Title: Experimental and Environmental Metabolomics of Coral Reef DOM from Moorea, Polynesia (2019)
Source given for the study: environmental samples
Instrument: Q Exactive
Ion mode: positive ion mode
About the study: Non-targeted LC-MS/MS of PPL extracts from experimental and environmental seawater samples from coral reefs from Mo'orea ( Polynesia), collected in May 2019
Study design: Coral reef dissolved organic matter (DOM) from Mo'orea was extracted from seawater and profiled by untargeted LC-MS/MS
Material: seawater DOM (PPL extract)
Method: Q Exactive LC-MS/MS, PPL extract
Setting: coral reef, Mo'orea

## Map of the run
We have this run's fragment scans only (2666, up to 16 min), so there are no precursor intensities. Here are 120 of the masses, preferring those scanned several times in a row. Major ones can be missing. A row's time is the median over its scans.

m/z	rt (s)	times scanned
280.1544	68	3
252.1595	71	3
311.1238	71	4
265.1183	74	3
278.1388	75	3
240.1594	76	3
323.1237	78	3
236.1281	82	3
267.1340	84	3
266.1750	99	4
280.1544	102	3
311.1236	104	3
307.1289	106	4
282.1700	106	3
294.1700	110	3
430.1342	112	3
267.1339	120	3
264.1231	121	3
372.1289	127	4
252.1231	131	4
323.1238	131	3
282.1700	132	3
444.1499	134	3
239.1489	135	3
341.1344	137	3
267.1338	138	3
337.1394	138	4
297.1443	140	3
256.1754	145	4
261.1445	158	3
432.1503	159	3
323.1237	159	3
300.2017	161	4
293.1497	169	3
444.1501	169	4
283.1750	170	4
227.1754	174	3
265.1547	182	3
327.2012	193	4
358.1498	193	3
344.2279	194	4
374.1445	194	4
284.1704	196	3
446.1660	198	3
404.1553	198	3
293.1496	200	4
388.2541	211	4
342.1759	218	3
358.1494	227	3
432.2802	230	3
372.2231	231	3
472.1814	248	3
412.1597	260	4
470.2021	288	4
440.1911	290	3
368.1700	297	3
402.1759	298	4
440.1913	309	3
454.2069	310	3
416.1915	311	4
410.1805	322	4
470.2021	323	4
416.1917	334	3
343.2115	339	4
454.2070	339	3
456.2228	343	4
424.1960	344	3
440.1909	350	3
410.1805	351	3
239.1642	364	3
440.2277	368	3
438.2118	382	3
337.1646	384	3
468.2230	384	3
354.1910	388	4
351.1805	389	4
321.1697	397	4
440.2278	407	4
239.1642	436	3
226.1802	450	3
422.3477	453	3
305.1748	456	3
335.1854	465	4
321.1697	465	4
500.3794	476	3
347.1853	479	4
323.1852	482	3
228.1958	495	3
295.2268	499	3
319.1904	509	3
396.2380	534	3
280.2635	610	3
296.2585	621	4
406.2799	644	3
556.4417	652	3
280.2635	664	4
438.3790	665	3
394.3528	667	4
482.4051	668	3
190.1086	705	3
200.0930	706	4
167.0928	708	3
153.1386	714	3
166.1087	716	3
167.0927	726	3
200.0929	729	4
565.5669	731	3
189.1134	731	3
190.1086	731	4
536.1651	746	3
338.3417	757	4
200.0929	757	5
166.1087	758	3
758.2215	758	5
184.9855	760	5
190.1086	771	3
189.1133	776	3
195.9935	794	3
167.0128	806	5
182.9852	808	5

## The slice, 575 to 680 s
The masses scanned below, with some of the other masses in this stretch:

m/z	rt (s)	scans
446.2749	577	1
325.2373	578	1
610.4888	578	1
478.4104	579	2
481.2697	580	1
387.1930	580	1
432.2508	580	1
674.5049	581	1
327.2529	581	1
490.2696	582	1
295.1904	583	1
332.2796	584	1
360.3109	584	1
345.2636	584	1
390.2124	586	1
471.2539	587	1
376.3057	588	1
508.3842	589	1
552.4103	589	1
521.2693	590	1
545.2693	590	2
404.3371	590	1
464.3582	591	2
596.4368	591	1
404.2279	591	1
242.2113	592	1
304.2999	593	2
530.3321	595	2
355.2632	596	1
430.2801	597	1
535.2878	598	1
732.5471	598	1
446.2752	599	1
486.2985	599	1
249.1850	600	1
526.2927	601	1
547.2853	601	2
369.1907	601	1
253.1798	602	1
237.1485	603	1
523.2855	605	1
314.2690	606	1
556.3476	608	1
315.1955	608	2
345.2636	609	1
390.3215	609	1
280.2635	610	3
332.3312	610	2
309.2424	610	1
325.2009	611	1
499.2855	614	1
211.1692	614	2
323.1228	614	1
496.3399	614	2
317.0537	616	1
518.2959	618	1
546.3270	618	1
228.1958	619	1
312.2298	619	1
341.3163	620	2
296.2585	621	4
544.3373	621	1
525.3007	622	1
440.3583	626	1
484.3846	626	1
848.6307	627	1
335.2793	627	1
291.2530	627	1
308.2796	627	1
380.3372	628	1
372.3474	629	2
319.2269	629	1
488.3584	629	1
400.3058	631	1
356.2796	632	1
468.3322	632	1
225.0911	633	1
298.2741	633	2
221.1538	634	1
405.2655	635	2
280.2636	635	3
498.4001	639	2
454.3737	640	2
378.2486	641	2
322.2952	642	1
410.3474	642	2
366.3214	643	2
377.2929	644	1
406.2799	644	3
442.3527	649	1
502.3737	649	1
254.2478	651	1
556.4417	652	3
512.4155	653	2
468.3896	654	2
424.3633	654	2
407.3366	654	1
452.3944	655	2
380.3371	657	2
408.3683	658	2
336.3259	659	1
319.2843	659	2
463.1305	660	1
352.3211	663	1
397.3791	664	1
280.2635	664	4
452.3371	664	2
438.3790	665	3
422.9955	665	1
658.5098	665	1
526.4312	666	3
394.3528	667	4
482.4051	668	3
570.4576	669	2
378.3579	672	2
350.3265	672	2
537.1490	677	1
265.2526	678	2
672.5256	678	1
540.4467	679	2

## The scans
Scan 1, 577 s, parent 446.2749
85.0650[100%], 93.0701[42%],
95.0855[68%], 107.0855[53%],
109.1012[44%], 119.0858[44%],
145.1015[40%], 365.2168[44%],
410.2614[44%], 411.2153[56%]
Ion C22H40NO8+, likely [M+NH4]+ of C22H36O8; structure open.
Annotated peaks: m/z 85.0650 C5H9O+ | m/z 93.0701 C7H9+ | m/z 95.0855 C7H11+ | m/z 107.0855 C8H11+ | m/z 109.1012 C8H13+ | m/z 119.0858 C9H11+ | m/z 145.1015 C11H13+ | m/z 365.2168 C17H33O8+ (C5H7N lost)

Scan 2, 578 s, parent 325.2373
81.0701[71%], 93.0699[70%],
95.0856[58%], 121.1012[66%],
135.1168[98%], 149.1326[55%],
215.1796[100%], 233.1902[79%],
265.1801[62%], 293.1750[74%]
Likely the lipid MG 16:3 (C19H32O4, [M+H]+).
Annotated peaks: m/z 81.0701 C6H9+ | m/z 93.0699 C7H9+ | m/z 95.0856 C7H11+ | m/z 121.1012 C9H13+ | m/z 135.1168 C10H15+ | m/z 149.1326 C11H17+ | m/z 215.1796 C16H23+ | m/z 233.1902 C16H25O+ (C3H8O3 lost) | m/z 265.1801 C16H25O3+ (C3H8O lost)

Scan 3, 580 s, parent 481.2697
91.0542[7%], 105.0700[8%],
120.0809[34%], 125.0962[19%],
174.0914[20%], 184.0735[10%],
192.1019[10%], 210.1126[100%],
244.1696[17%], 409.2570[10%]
The ion is C28H37N2O5+.
Annotated peaks: m/z 91.0542 C7H7+ | m/z 105.0700 C8H9+ | m/z 120.0809 C8H10N+ | m/z 125.0962 C8H13O+ | m/z 174.0914 C11H12NO+ | m/z 192.1019 C11H14NO2+ | m/z 210.1126 C11H16NO3+ | m/z 244.1696 C16H22NO+

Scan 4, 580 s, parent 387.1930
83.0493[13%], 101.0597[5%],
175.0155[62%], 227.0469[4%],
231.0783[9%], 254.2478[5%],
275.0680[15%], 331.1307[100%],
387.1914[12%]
Ion formula probably C21H27N2O5+.

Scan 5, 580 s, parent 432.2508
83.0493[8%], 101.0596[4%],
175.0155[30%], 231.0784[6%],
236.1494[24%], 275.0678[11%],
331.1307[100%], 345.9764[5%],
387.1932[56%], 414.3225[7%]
Precursor loses C2H7N to 387.1932. Small ions: 83.0493 C5H7O+. Formula candidates: C21H39NO6P+, score 0.28.

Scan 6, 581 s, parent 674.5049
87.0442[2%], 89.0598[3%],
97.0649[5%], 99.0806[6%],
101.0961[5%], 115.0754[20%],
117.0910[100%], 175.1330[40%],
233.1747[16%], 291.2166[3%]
Likely PPG (11), CC(O)COC(C)COC(C)COC(C)COC(C)COC(C)COC(C)COC(C)COC(C)COC(C)COC(C)CO (C33H68O12, [M+NH4]+). Likely class: Organooxygen compounds.
Annotated peaks: m/z 97.0649 C6H9O+ | m/z 99.0806 C6H11O+ | m/z 101.0961 C6H13O+ | m/z 115.0754 C6H11O2+ | m/z 117.0910 C6H13O2+ | m/z 175.1330 C9H19O3+ | m/z 233.1747 C12H25O4+
Chance of each structure for C33H68O12 [M+NH4]+: PPG (11), CC(O)COC(C)COC(C)COC(C)COC(C)COC(C)COC(C)COC(C)COC(C)COC(C)COC(C)CO, p=0.71 | something else, p=0.29

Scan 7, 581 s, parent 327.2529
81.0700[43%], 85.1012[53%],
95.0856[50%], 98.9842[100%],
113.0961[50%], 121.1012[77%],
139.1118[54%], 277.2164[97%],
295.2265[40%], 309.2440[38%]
Ion C19H35O4+, likely [M+H]+ of C19H34O4; structure open. Likely class: Fatty Acyls.
Annotated peaks: m/z 81.0700 C6H9+ | m/z 85.1012 C6H13+ | m/z 95.0856 C7H11+ | m/z 113.0961 C7H13O+ | m/z 121.1012 C9H13+ | m/z 139.1118 C9H15O+ | m/z 277.2164 C18H29O2+ | m/z 295.2265 C18H31O3+ (CH4O lost)

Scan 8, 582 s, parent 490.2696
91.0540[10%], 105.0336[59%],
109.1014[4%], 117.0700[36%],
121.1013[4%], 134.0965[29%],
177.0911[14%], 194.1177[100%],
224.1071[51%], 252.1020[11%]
Ion C29H36N3O4+, likely [M+NH4]+ of C29H32N2O4; structure open.
Annotated peaks: m/z 91.0540 C7H7+ | m/z 105.0336 C7H5O+ | m/z 117.0700 C9H9+ | m/z 134.0965 C9H12N+ | m/z 177.0911 C11H13O2+ | m/z 194.1177 C11H16NO2+ | m/z 224.1071 C15H14NO+ | m/z 252.1020 C16H14NO2+
Chance of each structure for C29H32N2O4 [M+NH4]+: CC(=O)OCC(Cc1ccccc1)NC(=O)C(CCCc1ccccc1)NC(=O)c1ccccc1 (in silico), p=0.13 | something else, p=0.87

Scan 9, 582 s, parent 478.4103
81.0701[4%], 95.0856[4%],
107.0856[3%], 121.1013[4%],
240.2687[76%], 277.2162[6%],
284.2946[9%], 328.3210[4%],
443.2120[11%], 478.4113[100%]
Ion C26H56NO6+, likely [M+H]+ of C26H55NO6; structure open. This scan alone may not settle the call.
Annotated peaks: m/z 81.0701 C6H9+ | m/z 95.0856 C7H11+ | m/z 107.0856 C8H11+ | m/z 121.1013 C9H13+ | m/z 240.2687 C16H34N+ | m/z 284.2946 C18H38NO+ | m/z 328.3210 C20H42NO2+ | m/z 478.4113 precursor

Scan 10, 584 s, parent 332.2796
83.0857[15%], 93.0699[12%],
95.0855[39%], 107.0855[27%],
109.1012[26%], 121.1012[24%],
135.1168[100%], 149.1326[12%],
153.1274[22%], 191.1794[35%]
Ion C18H38NO4+, likely [M+NH4]+ of C18H34O4; structure open.
Annotated peaks: m/z 83.0857 C6H11+ | m/z 93.0699 C7H9+ | m/z 95.0855 C7H11+ | m/z 107.0855 C8H11+ | m/z 109.1012 C8H13+ | m/z 121.1012 C9H13+ | m/z 135.1168 C10H15+ | m/z 149.1326 C11H17+ | m/z 153.1274 C10H17O+
Chance of each structure for C18H34O4 [M+NH4]+: CC(C)CC(C)(C#CC(C)(CC(C)C)OCCO)OCCO, p=0.29 | something else, p=0.71

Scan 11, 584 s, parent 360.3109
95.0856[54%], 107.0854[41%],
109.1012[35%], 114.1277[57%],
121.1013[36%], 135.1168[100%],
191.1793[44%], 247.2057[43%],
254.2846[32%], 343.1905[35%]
Ion formula probably C20H42NO4+. This scan alone may not settle the call.
Annotated peaks: m/z 95.0856 C7H11+ | m/z 107.0854 C8H11+ | m/z 109.1012 C8H13+ | m/z 121.1013 C9H13+ | m/z 135.1168 C10H15+ | m/z 191.1793 C14H23+ | m/z 247.2057 C17H27O+ | m/z 254.2846 C17H36N+

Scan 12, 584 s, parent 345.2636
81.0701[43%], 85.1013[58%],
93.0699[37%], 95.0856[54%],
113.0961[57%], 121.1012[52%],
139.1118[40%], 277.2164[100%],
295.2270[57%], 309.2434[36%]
A weak lead: FA 18:1;O3 methyl ester, C19H36O5, [M+H]+.
Annotated peaks: m/z 81.0701 C6H9+ | m/z 85.1013 C6H13+ | m/z 93.0699 C7H9+ | m/z 95.0856 C7H11+ | m/z 113.0961 C7H13O+ | m/z 121.1012 C9H13+ | m/z 139.1118 C9H15O+ | m/z 277.2164 C18H29O2+ | m/z 295.2270 C18H31O3+ | m/z 309.2434 C19H33O3+ (2 H2O lost)

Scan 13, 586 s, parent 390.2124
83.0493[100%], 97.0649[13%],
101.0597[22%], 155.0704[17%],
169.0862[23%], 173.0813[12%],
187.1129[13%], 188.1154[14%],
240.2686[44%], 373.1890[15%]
Ion C18H32NO8+, likely [M+NH4]+ of C18H28O8; structure open.
Annotated peaks: m/z 83.0493 C5H7O+ | m/z 97.0649 C6H9O+ | m/z 101.0597 C5H9O2+ | m/z 155.0704 C8H11O3+ | m/z 169.0862 C9H13O3+ | m/z 173.0813 C8H13O4+

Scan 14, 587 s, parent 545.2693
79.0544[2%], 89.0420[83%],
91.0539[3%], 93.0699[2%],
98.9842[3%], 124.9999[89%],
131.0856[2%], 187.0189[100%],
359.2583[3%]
Formula candidates: C27H46O7PS+, score 0.12.

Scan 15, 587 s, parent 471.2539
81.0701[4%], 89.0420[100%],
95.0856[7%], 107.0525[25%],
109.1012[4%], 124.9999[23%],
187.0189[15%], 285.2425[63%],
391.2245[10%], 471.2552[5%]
Ion formula probably C21H44O7PS+.
Annotated peaks: m/z 89.0420 C4H9S+ | m/z 95.0856 C7H11+ | m/z 107.0525 C4H11OS+ | m/z 124.9999 C2H6O4P+ | m/z 285.2425 C17H33O3+ | m/z 391.2245 C19H36O6P+ | m/z 471.2552 precursor

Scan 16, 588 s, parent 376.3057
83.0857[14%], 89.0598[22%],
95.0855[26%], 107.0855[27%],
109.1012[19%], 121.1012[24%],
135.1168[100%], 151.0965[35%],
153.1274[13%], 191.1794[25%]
Ion C20H42NO5+, likely [M+NH4]+ of C20H38O5; structure open.
Annotated peaks: m/z 83.0857 C6H11+ | m/z 95.0855 C7H11+ | m/z 107.0855 C8H11+ | m/z 109.1012 C8H13+ | m/z 121.1012 C9H13+ | m/z 135.1168 C10H15+ | m/z 151.0965 C6H15O4+ | m/z 153.1274 C10H17O+ | m/z 191.1794 C14H23+

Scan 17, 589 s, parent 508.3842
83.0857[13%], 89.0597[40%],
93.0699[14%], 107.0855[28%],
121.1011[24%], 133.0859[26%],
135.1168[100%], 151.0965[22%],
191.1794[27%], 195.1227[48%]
Ion C26H54NO8+, likely [M+NH4]+ of C26H50O8; structure open.
Annotated peaks: m/z 83.0857 C6H11+ | m/z 89.0597 C4H9O2+ | m/z 93.0699 C7H9+ | m/z 107.0855 C8H11+ | m/z 121.1011 C9H13+ | m/z 133.0859 C6H13O3+ | m/z 135.1168 C10H15+ | m/z 151.0965 C6H15O4+ | m/z 191.1794 C14H23+ | m/z 195.1227 C8H19O5+

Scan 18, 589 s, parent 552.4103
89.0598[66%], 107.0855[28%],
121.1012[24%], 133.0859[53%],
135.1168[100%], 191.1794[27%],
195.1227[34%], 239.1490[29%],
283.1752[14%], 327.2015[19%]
Ion formula probably C28H58NO9+.
Annotated peaks: m/z 89.0598 C4H9O2+ | m/z 107.0855 C8H11+ | m/z 121.1012 C9H13+ | m/z 133.0859 C6H13O3+ | m/z 135.1168 C10H15+ | m/z 191.1794 C14H23+ | m/z 195.1227 C8H19O5+ | m/z 239.1490 C10H23O6+ | m/z 283.1752 C12H27O7+ | m/z 327.2015 C14H31O8+

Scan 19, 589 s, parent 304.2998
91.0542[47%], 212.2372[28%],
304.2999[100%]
[M]+ of C21H38N: Benzododecinium, CCCCCCCCCCCC[N+](C)(C)Cc1ccccc1, or an isomer much like it. Likely class: Benzene and substituted derivatives.
Annotated peaks: m/z 91.0542 C7H7+ | m/z 212.2372 C14H30N+ (C7H8 lost) | m/z 304.2999 precursor

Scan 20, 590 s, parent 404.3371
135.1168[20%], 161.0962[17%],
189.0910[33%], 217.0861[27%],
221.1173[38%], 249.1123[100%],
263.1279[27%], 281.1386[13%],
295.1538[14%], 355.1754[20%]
Ion formula probably C22H46NO5+. This ion alone may not settle the call. Some main peaks are unassigned, so the spectrum may be mixed.

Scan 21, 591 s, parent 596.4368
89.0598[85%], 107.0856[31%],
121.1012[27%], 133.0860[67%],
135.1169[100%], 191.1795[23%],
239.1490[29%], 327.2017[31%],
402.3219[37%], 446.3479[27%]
Ion C30H62NO10+, likely [M+H]+ of C30H61NO10; structure open.
Annotated peaks: m/z 89.0598 C4H9O2+ | m/z 107.0856 C8H11+ | m/z 121.1012 C9H13+ | m/z 133.0860 C6H13O3+ | m/z 135.1169 C10H15+ | m/z 191.1795 C14H23+ | m/z 239.1490 C10H23O6+ | m/z 327.2017 C14H31O8+ | m/z 402.3219 C22H44NO5+ | m/z 446.3479 C24H48NO6+

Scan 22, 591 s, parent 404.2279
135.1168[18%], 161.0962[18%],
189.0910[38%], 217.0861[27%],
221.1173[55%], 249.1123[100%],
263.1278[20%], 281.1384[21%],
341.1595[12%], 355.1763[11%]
Ion C19H34NO8+, likely [M+NH4]+ of C19H30O8; structure open.
Annotated peaks: m/z 135.1168 C10H15+ | m/z 161.0962 C11H13O+ | m/z 189.0910 C12H13O2+ | m/z 217.0861 C13H13O3+ | m/z 221.1173 C13H17O3+ | m/z 341.1595 C17H25O7+ | m/z 355.1763 C18H27O7+

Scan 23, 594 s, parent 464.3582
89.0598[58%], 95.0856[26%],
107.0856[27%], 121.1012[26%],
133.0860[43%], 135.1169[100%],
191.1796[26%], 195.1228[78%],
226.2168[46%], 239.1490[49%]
The ion is C24H50NO7+.
Annotated peaks: m/z 95.0856 C7H11+ | m/z 107.0856 C8H11+ | m/z 121.1012 C9H13+ | m/z 135.1169 C10H15+ | m/z 191.1796 C14H23+ | m/z 195.1228 C8H19O5+ | m/z 226.2168 C14H28NO+ | m/z 239.1490 C10H23O6+

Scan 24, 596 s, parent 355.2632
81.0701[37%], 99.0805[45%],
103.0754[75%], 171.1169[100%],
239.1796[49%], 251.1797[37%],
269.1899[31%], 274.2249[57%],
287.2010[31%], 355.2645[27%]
Ion C24H35O2+, likely [M+H]+ of C24H34O2; structure open.
Annotated peaks: m/z 81.0701 C6H9+ | m/z 99.0805 C6H11O+ | m/z 103.0754 C5H11O2+ | m/z 171.1169 C13H15+ | m/z 239.1796 C18H23+ | m/z 251.1797 C19H23+ | m/z 269.1899 C19H25O+ (C5H10O lost) | m/z 287.2010 C19H27O2+ (C5H8 lost) | m/z 355.2645 precursor

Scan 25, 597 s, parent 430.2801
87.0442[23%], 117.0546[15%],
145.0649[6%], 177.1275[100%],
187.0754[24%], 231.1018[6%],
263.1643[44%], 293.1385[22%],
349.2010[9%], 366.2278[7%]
Ion C22H40NO7+, likely [M+NH4]+ of C22H36O7; structure open. This scan alone may not settle the call.
Annotated peaks: m/z 87.0442 C4H7O2+ | m/z 117.0546 C5H9O3+ | m/z 145.0649 C10H9O+ | m/z 177.1275 C12H17O+ | m/z 187.0754 C12H11O2+ | m/z 231.1018 C14H15O3+ | m/z 349.2010 C20H29O5+ | m/z 366.2278 C20H32NO5+

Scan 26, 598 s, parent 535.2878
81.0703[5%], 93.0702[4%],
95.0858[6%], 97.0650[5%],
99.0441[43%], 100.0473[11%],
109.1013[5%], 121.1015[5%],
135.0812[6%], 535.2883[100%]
Ion C27H44NaO9+, likely [M+Na]+ of C27H44O9; structure open. This ion alone may not settle the call.
Annotated peaks: m/z 81.0703 C6H9+ | m/z 93.0702 C7H9+ | m/z 95.0858 C7H11+ | m/z 97.0650 C6H9O+ | m/z 99.0441 C5H7O2+ | m/z 109.1013 C8H13+ | m/z 121.1015 C9H13+ | m/z 135.0812 C9H11O+ | m/z 535.2883 precursor

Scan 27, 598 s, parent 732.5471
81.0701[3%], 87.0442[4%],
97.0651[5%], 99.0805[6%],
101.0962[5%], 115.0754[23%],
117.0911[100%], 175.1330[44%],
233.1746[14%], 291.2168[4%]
Likely PPG (12), CC(O)COC(C)COC(C)COC(C)COC(C)COC(C)COC(C)COC(C)COC(C)COC(C)COC(C)COC(C)CO (C36H74O13, [M+NH4]+). Likely class: Organooxygen compounds.
Annotated peaks: m/z 97.0651 C6H9O+ | m/z 99.0805 C6H11O+ | m/z 101.0962 C6H13O+ | m/z 115.0754 C6H11O2+ | m/z 117.0911 C6H13O2+ | m/z 175.1330 C9H19O3+ | m/z 233.1746 C12H25O4+
Chance of each structure for C36H74O13 [M+NH4]+: PPG (12), CC(O)COC(C)COC(C)COC(C)COC(C)COC(C)COC(C)COC(C)COC(C)COC(C)COC(C)COC(C)CO, p=0.89 | something else, p=0.11

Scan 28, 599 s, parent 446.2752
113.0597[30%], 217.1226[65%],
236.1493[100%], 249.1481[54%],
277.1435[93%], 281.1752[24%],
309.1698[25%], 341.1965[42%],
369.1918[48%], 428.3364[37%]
Ion formula probably C22H40NO8+. This scan alone may not settle the call.
Annotated peaks: m/z 113.0597 C6H9O2+ | m/z 217.1226 C14H17O2+ | m/z 236.1493 C10H22NO5+ | m/z 281.1752 C16H25O4+ | m/z 341.1965 C18H29O6+ | m/z 369.1918 C19H29O7+

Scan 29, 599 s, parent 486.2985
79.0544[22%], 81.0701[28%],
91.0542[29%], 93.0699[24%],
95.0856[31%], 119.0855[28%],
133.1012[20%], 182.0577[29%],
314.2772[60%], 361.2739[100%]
Ion C25H45NO6P+, likely [M+H]+ of C25H44NO6P; structure open.
Annotated peaks: m/z 79.0544 C6H7+ | m/z 81.0701 C6H9+ | m/z 91.0542 C7H7+ | m/z 93.0699 C7H9+ | m/z 95.0856 C7H11+ | m/z 119.0855 C9H11+ | m/z 133.1012 C10H13+ | m/z 182.0577 C5H13NO4P+ | m/z 361.2739 C23H37O3+

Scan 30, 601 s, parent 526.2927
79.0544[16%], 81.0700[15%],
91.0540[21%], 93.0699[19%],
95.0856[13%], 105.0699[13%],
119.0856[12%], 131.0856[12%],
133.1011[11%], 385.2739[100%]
Lipid: LPE 22:6 (C27H44NO7P, [M+H]+).
Annotated peaks: m/z 79.0544 C6H7+ | m/z 81.0700 C6H9+ | m/z 91.0540 C7H7+ | m/z 93.0699 C7H9+ | m/z 95.0856 C7H11+ | m/z 105.0699 C8H9+ | m/z 119.0856 C9H11+ | m/z 131.0856 C10H11+ | m/z 133.1011 C10H13+ | m/z 385.2739 C25H37O3+

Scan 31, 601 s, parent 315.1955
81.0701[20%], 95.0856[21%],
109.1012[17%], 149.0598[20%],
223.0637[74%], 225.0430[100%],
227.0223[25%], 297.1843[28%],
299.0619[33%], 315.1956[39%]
The ion is C20H27O3+.

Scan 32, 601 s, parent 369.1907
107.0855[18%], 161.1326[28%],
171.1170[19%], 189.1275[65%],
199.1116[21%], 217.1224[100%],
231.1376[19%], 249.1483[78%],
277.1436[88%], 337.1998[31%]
Ion C19H29O7+, likely [M+H]+ of C19H28O7; structure open.
Annotated peaks: m/z 107.0855 C8H11+ | m/z 161.1326 C12H17+ | m/z 171.1170 C13H15+ | m/z 189.1275 C13H17O+ | m/z 199.1116 C14H15O+ | m/z 217.1224 C14H17O2+ | m/z 231.1376 C15H19O2+ | m/z 249.1483 C15H21O3+ | m/z 277.1436 C16H21O4+ (C3H8O3 lost)

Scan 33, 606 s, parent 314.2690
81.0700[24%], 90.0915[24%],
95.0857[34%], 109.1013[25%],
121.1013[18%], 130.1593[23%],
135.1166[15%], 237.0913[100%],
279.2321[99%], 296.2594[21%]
The ion is C18H36NO3+.
Annotated peaks: m/z 81.0700 C6H9+ | m/z 95.0857 C7H11+ | m/z 109.1013 C8H13+ | m/z 121.1013 C9H13+ | m/z 135.1166 C10H15+ | m/z 279.2321 C18H31O2+ (H2O + NH3 lost) | m/z 296.2594 C18H34NO2+ (H2O lost)

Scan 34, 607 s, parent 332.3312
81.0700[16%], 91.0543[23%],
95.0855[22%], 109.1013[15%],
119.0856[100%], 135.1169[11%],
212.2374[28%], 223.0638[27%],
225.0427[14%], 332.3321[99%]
Ion formula probably C23H42N+.
Annotated peaks: m/z 81.0700 C6H9+ | m/z 91.0543 C7H7+ | m/z 95.0855 C7H11+ | m/z 109.1013 C8H13+ | m/z 119.0856 C9H11+ | m/z 135.1169 C10H15+ | m/z 212.2374 C14H30N+ | m/z 332.3321 precursor

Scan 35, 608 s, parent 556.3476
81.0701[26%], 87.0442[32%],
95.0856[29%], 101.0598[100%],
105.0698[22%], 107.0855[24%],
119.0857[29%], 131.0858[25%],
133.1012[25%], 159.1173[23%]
Ion C29H50NO9+, likely [M+NH4]+ of C29H46O9; structure open.
Annotated peaks: m/z 81.0701 C6H9+ | m/z 87.0442 C4H7O2+ | m/z 95.0856 C7H11+ | m/z 101.0598 C5H9O2+ | m/z 105.0698 C8H9+ | m/z 107.0855 C8H11+ | m/z 119.0857 C9H11+ | m/z 131.0858 C10H11+ | m/z 133.1012 C10H13+ | m/z 159.1173 C12H15+

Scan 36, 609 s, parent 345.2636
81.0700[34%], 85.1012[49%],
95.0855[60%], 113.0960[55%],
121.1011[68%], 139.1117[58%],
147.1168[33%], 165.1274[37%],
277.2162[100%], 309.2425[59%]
A weak lead: FA 18:1;O3 methyl ester, C19H36O5, [M+H]+.
Annotated peaks: m/z 81.0700 C6H9+ | m/z 85.1012 C6H13+ | m/z 95.0855 C7H11+ | m/z 113.0960 C7H13O+ | m/z 121.1011 C9H13+ | m/z 139.1117 C9H15O+ | m/z 147.1168 C11H15+ | m/z 165.1274 C11H17O+ | m/z 277.2162 C18H29O2+ | m/z 309.2425 C19H33O3+ (2 H2O lost)

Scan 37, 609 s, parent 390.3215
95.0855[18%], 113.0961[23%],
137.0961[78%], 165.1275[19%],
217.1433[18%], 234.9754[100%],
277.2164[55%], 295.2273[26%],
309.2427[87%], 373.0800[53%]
Ion formula probably C21H44NO5+.
Annotated peaks: m/z 95.0855 C7H11+ | m/z 113.0961 C7H13O+ | m/z 137.0961 C9H13O+ | m/z 165.1275 C11H17O+ | m/z 217.1433 C11H21O4+ | m/z 277.2164 C18H29O2+ | m/z 295.2273 C18H31O3+ | m/z 309.2427 C19H33O3+

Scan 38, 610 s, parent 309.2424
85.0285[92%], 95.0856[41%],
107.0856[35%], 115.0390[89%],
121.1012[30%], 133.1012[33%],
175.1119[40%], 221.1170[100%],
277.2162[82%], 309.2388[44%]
Appears at about the same time as scan 36, and together they fit one molecule, C19H36O5, as [M+H]+ there and [M+H-2H2O]+ here. That would make the ion C19H33O3+.
Annotated peaks: m/z 85.0285 C4H5O2+ | m/z 95.0856 C7H11+ | m/z 107.0856 C8H11+ | m/z 115.0390 C5H7O3+ | m/z 121.1012 C9H13+ | m/z 133.1012 C10H13+ | m/z 277.2162 C18H29O2+ (CH4O lost)

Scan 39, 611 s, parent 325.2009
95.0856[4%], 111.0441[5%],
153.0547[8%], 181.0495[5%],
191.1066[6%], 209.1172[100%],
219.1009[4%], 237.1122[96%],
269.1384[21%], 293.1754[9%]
Ion C18H29O5+, likely [M+H]+ of C18H28O5; structure open.
Annotated peaks: m/z 111.0441 C6H7O2+ | m/z 153.0547 C8H9O3+ | m/z 181.0495 C9H9O4+ | m/z 191.1066 C12H15O2+ | m/z 209.1172 C12H17O3+ | m/z 237.1122 C13H17O4+ (C5H12O lost) | m/z 269.1384 C14H21O5+ (C4H8 lost) | m/z 293.1754 C17H25O4+ (CH4O lost)

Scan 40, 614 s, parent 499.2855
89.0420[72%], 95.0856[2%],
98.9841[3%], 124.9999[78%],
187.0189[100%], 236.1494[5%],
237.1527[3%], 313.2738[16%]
Ion formula probably C23H48O7PS+.
Annotated peaks: m/z 89.0420 C4H9S+ | m/z 124.9999 C2H6O4P+ | m/z 313.2738 C19H37O3+
Chance of each structure for C23H47O7PS [M+H]+: CCCCCCCCCCCCCCCC(=O)OCC(O)COP(=O)([O-])OCC[S+](C)C (in silico), p=0.18 | something else, p=0.82

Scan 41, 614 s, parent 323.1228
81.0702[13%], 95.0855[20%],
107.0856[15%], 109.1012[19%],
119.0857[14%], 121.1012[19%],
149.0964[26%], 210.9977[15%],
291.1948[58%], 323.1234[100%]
Small ions: 149.0964 C10H13O+, 121.1012 C9H13+, 119.0857 C9H11+, 109.1012 C8H13+, 107.0856 C8H11+, 95.0855 C7H11+, 81.0702 C6H9+.

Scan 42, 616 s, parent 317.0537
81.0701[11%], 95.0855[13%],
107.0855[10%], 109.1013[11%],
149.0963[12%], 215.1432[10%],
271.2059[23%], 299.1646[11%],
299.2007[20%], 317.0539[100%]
Small ions: 109.1013 C8H13+, 107.0855 C8H11+, 95.0855 C7H11+, 81.0701 C6H9+.

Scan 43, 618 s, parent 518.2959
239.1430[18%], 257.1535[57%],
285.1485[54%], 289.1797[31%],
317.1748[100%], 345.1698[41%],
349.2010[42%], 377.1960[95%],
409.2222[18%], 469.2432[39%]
The ion is C25H44NO10+. This scan alone may not settle the call. Some main peaks are unassigned, so the spectrum may be mixed.

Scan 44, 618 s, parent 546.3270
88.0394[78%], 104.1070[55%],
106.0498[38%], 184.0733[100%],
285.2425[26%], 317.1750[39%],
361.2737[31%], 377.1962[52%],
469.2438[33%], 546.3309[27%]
Small ions: 106.0498 C3H8NO3+, 104.1070 C5H14NO+, 88.0394 C3H6NO2+. Often a marker: 104.1070 (choline); isomers are possible.

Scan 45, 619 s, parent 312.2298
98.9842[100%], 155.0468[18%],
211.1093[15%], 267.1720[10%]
Ion C14H35NO4P+, likely [M+NH4]+ of C14H31O4P; structure open. Likely class: Organic phosphoric acids and derivatives.
Annotated peaks: m/z 98.9842 H4O4P+ | m/z 155.0468 C4H12O4P+ | m/z 211.1093 C8H20O4P+ | m/z 267.1720 C12H28O4P+ (C2H7N lost)
Chance of each structure for C14H31O4P [M+NH4]+: dibutyl hexyl phosphate, CCCCCCOP(=O)(OCCCC)OCCCC, p=0.11 | butyl ethyl octyl phosphate, CCCCCCCCOP(=O)(OCC)OCCCC, p=0.04 | something else, p=0.85

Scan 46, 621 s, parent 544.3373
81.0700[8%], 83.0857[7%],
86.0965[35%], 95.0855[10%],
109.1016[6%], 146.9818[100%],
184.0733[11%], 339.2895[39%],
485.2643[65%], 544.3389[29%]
Likely the lipid LPC 18:1 (C26H52NO7P, [M+Na]+).
Annotated peaks: m/z 81.0700 C6H9+ | m/z 83.0857 C6H11+ | m/z 86.0965 C5H12N+ | m/z 95.0855 C7H11+ | m/z 109.1016 C8H13+ | m/z 146.9818 C2H5NaO4P+ | m/z 339.2895 C21H39O3+ | m/z 485.2643 C23H43NaO7P+ (C3H9N lost) | m/z 544.3389 precursor

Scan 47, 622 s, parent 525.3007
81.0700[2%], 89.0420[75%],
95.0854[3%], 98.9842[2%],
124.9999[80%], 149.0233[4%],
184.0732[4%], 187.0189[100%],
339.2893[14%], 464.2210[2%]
Formula candidates: C25H50O7PS+, score 0.72. Top candidate: [M+H]+ of C25H49O7PS. If C25H50O7PS+: fragment formulas: 339.2893 C21H39O3+, 149.0233 C8H5O3+, 124.9999 C2H6O4P+, 89.0420 C4H9S+.

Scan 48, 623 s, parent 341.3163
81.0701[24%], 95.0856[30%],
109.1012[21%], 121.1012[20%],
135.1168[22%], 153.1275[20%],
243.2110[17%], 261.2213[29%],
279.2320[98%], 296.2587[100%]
Ion formula probably C20H41N2O2+. This ion alone may not settle the call.
Annotated peaks: m/z 81.0701 C6H9+ | m/z 95.0856 C7H11+ | m/z 109.1012 C8H13+ | m/z 121.1012 C9H13+ | m/z 135.1168 C10H15+ | m/z 153.1275 C10H17O+ | m/z 296.2587 C18H34NO2+ (C2H7N lost)

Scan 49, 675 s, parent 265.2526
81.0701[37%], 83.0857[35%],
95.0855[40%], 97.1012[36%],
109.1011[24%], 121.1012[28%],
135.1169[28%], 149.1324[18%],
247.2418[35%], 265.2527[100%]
FA 18:1, C18H34O2, [M+H-H2O]+ (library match). Double-bond position and branching are not determined. Belongs to fatty acid.
Annotated peaks: m/z 81.0701 C6H9+ | m/z 83.0857 C6H11+ | m/z 95.0855 C7H11+ | m/z 97.1012 C7H13+ | m/z 109.1011 C8H13+ | m/z 121.1012 C9H13+ | m/z 135.1169 C10H15+ | m/z 149.1324 C11H17+ | m/z 247.2418 C18H31+ (H2O lost) | m/z 265.2527 precursor

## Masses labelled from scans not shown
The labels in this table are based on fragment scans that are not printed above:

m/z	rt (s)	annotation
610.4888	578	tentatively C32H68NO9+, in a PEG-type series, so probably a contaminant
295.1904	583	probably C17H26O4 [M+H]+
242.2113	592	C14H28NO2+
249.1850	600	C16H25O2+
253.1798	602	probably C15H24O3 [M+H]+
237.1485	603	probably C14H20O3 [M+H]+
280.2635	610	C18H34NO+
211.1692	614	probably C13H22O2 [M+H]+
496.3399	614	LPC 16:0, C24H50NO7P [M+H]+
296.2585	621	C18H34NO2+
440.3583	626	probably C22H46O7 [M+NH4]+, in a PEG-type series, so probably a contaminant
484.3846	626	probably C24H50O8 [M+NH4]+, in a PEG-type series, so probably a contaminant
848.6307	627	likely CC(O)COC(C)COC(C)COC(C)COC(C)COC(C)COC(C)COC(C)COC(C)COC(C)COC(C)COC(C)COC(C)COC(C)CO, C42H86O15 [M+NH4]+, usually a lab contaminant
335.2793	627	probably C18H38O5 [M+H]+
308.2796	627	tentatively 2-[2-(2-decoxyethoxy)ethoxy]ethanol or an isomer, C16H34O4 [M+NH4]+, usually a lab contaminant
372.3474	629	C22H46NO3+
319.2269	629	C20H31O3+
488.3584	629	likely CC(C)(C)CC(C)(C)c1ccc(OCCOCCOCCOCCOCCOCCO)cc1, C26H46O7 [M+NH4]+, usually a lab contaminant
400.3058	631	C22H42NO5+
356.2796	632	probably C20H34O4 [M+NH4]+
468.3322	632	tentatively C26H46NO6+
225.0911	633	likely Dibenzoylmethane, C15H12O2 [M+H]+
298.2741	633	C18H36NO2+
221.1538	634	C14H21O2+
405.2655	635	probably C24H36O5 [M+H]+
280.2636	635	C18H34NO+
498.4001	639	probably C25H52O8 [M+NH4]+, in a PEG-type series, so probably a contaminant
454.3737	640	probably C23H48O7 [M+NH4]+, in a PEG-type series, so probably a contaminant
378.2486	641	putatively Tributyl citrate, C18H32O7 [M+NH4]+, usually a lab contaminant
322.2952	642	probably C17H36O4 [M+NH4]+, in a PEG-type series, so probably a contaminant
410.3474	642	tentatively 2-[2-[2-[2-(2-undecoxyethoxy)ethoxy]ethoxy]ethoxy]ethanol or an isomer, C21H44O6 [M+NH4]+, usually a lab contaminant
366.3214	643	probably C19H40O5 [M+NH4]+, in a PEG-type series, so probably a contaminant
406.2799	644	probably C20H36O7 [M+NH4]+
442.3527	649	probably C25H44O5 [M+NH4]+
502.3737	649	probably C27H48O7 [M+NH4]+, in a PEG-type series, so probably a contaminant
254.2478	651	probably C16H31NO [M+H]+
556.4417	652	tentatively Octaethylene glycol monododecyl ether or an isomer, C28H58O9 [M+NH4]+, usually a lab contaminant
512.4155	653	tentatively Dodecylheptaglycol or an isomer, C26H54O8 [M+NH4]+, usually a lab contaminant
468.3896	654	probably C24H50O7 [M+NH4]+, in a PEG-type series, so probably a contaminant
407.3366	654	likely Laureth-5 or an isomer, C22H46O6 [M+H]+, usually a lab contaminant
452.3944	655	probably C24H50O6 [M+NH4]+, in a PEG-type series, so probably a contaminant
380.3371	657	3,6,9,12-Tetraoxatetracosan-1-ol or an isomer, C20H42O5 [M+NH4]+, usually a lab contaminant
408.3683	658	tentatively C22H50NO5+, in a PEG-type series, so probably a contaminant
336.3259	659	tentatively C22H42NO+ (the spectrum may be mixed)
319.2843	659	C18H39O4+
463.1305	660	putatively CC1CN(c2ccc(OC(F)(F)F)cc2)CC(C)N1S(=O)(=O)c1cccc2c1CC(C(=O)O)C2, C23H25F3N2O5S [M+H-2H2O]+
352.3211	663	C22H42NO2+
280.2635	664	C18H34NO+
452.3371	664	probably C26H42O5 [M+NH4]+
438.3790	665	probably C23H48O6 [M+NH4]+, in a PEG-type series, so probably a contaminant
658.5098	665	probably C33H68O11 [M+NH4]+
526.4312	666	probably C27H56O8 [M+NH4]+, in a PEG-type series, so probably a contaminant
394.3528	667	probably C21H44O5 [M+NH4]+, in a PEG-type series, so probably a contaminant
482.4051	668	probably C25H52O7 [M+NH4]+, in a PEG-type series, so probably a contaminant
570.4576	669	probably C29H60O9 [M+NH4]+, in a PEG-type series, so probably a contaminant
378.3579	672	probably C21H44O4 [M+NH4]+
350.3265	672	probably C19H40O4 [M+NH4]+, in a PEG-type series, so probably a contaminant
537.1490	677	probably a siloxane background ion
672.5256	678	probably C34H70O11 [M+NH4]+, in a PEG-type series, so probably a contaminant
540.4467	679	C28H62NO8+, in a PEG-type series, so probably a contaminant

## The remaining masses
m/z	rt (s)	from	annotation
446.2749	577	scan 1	probably C22H36O8 [M+NH4]+
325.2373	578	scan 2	likely MG 16:3, C19H32O4 [M+H]+
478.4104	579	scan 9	probably C26H55NO6 [M+H]+, in a PEG-type series, so probably a contaminant
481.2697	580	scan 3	C28H37N2O5+
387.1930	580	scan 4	tentatively C21H27N2O5+
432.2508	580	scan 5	no label
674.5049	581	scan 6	likely PPG (11), C33H68O12 [M+NH4]+, usually a lab contaminant
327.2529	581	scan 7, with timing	probably [M+H-H2O]+ of the molecule that gives 345.2636 (tentatively FA 18:1;O3 methyl ester)
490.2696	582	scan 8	probably C29H32N2O4 [M+NH4]+
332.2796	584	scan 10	probably C18H34O4 [M+NH4]+, in a PEG-type series, so probably a contaminant
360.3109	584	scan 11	tentatively C20H42NO4+
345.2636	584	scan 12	tentatively FA 18:1;O3 methyl ester, C19H36O5 [M+H]+
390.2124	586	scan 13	probably C18H28O8 [M+NH4]+
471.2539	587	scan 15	tentatively C21H44O7PS+
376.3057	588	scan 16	probably C20H38O5 [M+NH4]+, in a PEG-type series, so probably a contaminant
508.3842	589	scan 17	probably C26H50O8 [M+NH4]+, in a PEG-type series, so probably a contaminant
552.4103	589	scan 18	tentatively C28H58NO9+, in a PEG-type series, so probably a contaminant
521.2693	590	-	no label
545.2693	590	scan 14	no label
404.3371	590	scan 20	tentatively C22H46NO5+ (the spectrum may be mixed)
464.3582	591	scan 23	C24H50NO7+, in a PEG-type series, so probably a contaminant
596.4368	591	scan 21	probably C30H61NO10 [M+H]+, in a PEG-type series, so probably a contaminant
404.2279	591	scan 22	probably C19H30O8 [M+NH4]+
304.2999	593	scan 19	Benzododecinium or an isomer, C21H38N [M]+, usually a lab contaminant
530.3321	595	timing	probably [M+NH4]+ of the molecule that gives 535.2878 (C27H44O9)
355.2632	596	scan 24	probably C24H34O2 [M+H]+
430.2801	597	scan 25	probably C22H36O7 [M+NH4]+
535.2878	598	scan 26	probably C27H44O9 [M+Na]+
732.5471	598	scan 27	likely PPG (12), C36H74O13 [M+NH4]+, usually a lab contaminant
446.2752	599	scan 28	tentatively C22H40NO8+
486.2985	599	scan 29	probably C25H44NO6P [M+H]+
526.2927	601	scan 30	LPE 22:6, C27H44NO7P [M+H]+
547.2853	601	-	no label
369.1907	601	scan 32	probably C19H28O7 [M+H]+
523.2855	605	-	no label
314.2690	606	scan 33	C18H36NO3+
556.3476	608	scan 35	probably C29H46O9 [M+NH4]+
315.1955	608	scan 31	probably C20H27O3+
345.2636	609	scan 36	tentatively FA 18:1;O3 methyl ester, C19H36O5 [M+H]+
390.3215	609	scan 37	tentatively C21H44NO5+
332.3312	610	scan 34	tentatively C23H42N+
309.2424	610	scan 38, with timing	probably [M+H-2H2O]+ of the molecule that gives 345.2636 (tentatively FA 18:1;O3 methyl ester)
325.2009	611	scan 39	probably C18H28O5 [M+H]+
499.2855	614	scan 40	tentatively C23H48O7PS+
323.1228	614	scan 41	no label
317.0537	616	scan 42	no label
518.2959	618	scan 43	probably C25H44NO10+ (the spectrum may be mixed)
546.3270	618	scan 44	no label
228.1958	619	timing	probably [M+NH4]+ of the molecule that gives 211.1692 (C13H22O2)
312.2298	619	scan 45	probably C14H31O4P [M+NH4]+
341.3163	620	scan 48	tentatively C20H41N2O2+
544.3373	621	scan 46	likely LPC 18:1, C26H52NO7P [M+Na]+
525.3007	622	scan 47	no label
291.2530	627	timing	probably [M+H]+ of the molecule that gives 308.2796 (tentatively 2-[2-(2-decoxyethoxy)ethoxy]ethanol or an isomer), usually a lab contaminant
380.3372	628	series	probably a PEG-type polymer or detergent, in a series 44.026 Da apart in neutral mass
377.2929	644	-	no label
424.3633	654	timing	probably [M+NH4]+ of the molecule that gives 407.3366 (likely Laureth-5 or an isomer), usually a lab contaminant
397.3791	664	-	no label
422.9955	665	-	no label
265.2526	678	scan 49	putatively FA 18:1, C18H34O2 [M+H-H2O]+

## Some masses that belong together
- At 584 s, 2 masses probably come from one molecule, tentatively FA 18:1;O3 methyl ester (C19H36O5): 345.2636 [M+H]+ and 327.2529 [M+H-H2O]+.
- At 598 s, 2 masses probably come from one molecule, C27H44O9: 535.2878 [M+Na]+ and 530.3321 [M+NH4]+.
- At 609 s, 2 masses probably come from one molecule, tentatively FA 18:1;O3 methyl ester (C19H36O5): 345.2636 [M+H]+ and 309.2424 [M+H-2H2O]+.
- At 614 s, 2 masses probably come from one molecule, C13H22O2: 211.1692 [M+H]+ and 228.1958 [M+NH4]+.
- At 627 s, 2 masses probably come from one molecule, tentatively 2-[2-(2-decoxyethoxy)ethoxy]ethanol or an isomer (C16H34O4), usually a lab contaminant: 308.2796 [M+NH4]+ and 291.2530 [M+H]+.
- At 654 s, 2 masses probably come from one molecule, likely Laureth-5 or an isomer (C22H46O6), usually a lab contaminant: 407.3366 [M+H]+ and 424.3633 [M+NH4]+.